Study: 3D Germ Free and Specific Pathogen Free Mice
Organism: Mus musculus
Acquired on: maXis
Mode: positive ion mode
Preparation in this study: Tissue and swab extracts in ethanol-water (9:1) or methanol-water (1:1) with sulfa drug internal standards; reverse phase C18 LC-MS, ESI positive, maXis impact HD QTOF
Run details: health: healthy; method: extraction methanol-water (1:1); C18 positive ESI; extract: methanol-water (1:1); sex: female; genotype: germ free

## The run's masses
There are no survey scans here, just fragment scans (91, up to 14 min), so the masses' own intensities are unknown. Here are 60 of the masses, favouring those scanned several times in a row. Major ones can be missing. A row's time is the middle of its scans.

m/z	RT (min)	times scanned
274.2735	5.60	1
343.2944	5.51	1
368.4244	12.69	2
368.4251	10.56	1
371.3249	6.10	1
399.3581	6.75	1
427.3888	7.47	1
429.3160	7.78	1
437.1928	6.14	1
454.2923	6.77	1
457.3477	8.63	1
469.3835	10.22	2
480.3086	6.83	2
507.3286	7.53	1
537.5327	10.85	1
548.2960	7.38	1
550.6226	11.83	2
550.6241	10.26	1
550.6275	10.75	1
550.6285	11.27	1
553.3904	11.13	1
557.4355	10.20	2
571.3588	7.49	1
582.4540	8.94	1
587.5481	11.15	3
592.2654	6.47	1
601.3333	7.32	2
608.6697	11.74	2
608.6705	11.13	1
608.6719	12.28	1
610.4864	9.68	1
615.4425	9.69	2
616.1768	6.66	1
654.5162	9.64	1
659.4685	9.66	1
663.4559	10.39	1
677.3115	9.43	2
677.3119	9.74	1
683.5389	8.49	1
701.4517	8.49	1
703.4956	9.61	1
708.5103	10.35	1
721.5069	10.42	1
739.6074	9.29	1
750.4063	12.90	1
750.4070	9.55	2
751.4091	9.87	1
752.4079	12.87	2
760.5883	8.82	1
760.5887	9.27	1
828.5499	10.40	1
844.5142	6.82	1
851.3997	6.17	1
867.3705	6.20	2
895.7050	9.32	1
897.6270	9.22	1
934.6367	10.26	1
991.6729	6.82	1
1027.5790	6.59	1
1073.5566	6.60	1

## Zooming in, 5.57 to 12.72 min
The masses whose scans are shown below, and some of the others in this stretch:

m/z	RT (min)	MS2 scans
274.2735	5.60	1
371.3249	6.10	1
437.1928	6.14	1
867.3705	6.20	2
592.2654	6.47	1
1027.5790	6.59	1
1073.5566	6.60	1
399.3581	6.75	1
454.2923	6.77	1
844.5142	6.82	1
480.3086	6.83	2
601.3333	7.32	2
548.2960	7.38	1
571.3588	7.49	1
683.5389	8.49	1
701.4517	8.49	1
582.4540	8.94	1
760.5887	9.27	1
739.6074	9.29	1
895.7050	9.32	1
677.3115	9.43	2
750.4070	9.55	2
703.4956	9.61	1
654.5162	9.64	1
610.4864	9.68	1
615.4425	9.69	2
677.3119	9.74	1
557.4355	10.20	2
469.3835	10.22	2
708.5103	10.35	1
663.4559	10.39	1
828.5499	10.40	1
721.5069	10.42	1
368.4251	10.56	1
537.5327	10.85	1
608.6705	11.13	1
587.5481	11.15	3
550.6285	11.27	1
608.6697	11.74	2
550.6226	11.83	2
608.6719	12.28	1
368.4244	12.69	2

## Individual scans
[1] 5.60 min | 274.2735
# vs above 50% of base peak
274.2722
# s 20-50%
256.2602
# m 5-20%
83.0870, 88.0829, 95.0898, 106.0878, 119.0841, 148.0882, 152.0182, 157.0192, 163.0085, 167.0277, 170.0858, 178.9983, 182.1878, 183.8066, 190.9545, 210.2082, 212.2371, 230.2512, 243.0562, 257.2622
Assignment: Tentative composition C16H36NO2+.

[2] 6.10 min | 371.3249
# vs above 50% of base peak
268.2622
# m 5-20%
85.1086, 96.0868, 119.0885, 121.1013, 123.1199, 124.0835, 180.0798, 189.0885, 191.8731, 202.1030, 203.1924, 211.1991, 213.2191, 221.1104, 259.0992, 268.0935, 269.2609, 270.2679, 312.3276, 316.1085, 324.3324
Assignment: Small ions: 121.1013 C9H13+. Formula candidates: C21H43N2O3+, score 0.11.

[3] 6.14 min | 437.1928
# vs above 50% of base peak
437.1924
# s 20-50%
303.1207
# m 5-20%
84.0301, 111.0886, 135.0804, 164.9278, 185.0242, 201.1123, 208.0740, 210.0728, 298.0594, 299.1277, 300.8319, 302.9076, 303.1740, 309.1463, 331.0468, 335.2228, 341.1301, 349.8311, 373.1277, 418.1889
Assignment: Tentative composition C24H30NaO6+.

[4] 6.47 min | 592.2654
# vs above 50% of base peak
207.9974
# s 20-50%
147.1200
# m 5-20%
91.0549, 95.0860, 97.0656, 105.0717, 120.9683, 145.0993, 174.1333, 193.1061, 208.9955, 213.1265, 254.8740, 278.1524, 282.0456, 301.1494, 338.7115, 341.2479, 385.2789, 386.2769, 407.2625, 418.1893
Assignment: Small ions: 97.0656 C6H9O+, 95.0860 C7H11+, 91.0549 C7H7+.

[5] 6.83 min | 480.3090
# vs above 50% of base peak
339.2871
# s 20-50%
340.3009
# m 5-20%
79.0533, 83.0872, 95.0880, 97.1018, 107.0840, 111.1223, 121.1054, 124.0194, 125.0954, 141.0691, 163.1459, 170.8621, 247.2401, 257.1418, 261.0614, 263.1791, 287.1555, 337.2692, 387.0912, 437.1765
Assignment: Composition C23H47NO7P+; not identified further.

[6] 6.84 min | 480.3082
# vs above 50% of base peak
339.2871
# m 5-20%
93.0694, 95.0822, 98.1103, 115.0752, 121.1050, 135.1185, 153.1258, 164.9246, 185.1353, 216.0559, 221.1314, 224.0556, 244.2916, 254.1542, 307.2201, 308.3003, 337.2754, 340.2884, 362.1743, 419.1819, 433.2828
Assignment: Composition C23H47NO7P+; not identified further.

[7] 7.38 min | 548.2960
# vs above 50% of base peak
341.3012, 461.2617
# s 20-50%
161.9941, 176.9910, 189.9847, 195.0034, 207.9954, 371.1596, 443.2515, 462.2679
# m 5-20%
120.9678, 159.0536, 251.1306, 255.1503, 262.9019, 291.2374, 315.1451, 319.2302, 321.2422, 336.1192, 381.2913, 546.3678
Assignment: Composition C24H48NNaO9P+; not identified further.

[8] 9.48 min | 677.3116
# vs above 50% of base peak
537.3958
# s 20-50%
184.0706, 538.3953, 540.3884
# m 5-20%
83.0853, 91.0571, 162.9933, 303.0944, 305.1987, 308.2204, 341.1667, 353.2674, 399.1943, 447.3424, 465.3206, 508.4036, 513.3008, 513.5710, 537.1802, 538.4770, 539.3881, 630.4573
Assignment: Small ions: 83.0853 C6H11+.

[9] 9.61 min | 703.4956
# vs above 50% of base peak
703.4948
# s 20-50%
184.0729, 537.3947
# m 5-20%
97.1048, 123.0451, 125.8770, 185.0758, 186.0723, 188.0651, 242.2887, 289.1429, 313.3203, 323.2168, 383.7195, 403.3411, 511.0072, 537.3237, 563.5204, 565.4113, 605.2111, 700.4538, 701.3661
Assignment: No confident match or formula.

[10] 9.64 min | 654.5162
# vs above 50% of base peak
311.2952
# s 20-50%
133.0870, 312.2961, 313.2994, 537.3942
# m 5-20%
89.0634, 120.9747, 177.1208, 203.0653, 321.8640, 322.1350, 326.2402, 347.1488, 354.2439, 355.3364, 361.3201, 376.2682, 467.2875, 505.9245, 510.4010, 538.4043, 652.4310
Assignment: C34H72NO10+; most likely C34H68O10 as [M+NH4]+. No structure assigned.

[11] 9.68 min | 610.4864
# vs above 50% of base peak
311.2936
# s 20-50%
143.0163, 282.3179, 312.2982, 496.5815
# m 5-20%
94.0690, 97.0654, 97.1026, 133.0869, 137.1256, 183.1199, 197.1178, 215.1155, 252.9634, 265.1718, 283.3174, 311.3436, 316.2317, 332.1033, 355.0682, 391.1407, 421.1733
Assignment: Small ions: 133.0869 C6H13O3+, 97.0654 C6H9O+.

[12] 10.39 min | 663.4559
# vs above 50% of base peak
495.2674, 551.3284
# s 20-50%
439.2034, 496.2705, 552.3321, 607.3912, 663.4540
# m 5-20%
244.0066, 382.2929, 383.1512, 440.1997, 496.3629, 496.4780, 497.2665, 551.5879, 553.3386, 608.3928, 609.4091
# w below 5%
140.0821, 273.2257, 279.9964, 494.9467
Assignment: [M+H]+ of C42H63O4P, probably Tris(2,4-di-tert-butylphenyl)phosphate, CC(C)(C)c1ccc(OP(=O)(Oc2ccc(C(C)(C)C)cc2C(C)(C)C)Oc2ccc(C(C)(C)C)cc2C(C)(C)C)c(C(C)(C)C)c1.
Candidates for C42H63O4P [M+H]+, with the chance of each: Tris(2,4-di-tert-butylphenyl)phosphate, CC(C)(C)c1ccc(OP(=O)(Oc2ccc(C(C)(C)C)cc2C(C)(C)C)Oc2ccc(C(C)(C)C)cc2C(C)(C)C)c(C(C)(C)C)c1: 0.80; something else: 0.20
Annotated peaks: 439.2034 C26H32O4P+; 495.2674 C30H40O4P+; 551.3284 C34H48O4P+; 607.3912 C38H56O4P+ loss of C4H8; 609.4091 C38H58O4P+ loss of C4H6; 663.4540 C42H64O4P+ precursor

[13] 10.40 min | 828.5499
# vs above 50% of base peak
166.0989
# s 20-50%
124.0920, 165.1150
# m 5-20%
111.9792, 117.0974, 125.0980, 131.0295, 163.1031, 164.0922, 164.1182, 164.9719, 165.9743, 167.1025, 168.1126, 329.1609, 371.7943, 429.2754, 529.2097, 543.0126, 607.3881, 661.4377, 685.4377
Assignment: Small ions: 168.1126 C8H14N3O+.

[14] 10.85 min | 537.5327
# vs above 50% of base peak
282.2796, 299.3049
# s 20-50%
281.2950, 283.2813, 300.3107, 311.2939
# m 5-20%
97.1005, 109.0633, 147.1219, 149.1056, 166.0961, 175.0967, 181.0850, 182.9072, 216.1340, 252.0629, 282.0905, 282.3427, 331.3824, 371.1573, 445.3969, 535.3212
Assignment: Tentative composition C34H69N2O2+. The call may need more than this one scan. Much of the strong signal is not assigned to this ion.

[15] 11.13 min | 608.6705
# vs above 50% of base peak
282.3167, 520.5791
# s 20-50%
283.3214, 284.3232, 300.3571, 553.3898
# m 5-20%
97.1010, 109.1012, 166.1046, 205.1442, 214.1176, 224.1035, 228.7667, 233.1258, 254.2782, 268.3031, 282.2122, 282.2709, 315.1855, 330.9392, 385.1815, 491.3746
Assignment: Tentative composition C41H86NO+. Much of the strong signal is not assigned to this ion.

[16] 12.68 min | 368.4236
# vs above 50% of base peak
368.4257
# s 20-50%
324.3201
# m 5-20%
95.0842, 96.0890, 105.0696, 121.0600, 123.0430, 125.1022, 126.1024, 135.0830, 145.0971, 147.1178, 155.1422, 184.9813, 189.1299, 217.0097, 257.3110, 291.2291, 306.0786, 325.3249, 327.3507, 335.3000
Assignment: Small ions: 147.1178 C11H15+, 145.0971 C6H13N2O2+, 105.0696 C8H9+.

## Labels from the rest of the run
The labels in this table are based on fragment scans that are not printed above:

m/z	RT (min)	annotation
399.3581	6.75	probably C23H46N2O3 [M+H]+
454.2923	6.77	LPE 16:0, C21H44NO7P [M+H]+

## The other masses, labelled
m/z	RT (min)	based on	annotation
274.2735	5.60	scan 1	tentatively C16H36NO2+
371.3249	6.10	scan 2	unknown
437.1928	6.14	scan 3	tentatively C24H30NaO6+
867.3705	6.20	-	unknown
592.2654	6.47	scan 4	unknown
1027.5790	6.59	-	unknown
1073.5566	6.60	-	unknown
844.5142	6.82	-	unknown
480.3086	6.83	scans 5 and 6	probably C23H47NO7P+
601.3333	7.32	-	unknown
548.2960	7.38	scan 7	probably C24H48NNaO9P+
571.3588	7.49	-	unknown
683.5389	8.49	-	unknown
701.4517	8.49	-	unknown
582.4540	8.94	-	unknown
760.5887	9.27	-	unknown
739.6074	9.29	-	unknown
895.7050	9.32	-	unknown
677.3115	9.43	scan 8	unknown
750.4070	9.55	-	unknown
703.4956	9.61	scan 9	unknown
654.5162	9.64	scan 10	probably C34H68O10 [M+NH4]+
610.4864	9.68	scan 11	unknown
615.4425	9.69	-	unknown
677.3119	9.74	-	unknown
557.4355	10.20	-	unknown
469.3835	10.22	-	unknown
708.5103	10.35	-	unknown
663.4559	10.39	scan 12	likely Tris(2,4-di-tert-butylphenyl)phosphate, C42H63O4P [M+H]+, usually a lab contaminant
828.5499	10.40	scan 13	unknown
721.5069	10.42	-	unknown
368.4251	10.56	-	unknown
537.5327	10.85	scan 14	tentatively C34H69N2O2+ (the spectrum may be mixed)
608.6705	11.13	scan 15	tentatively C41H86NO+ (the spectrum may be mixed)
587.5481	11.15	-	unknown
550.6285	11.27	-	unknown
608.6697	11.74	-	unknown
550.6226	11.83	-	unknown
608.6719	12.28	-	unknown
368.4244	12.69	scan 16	unknown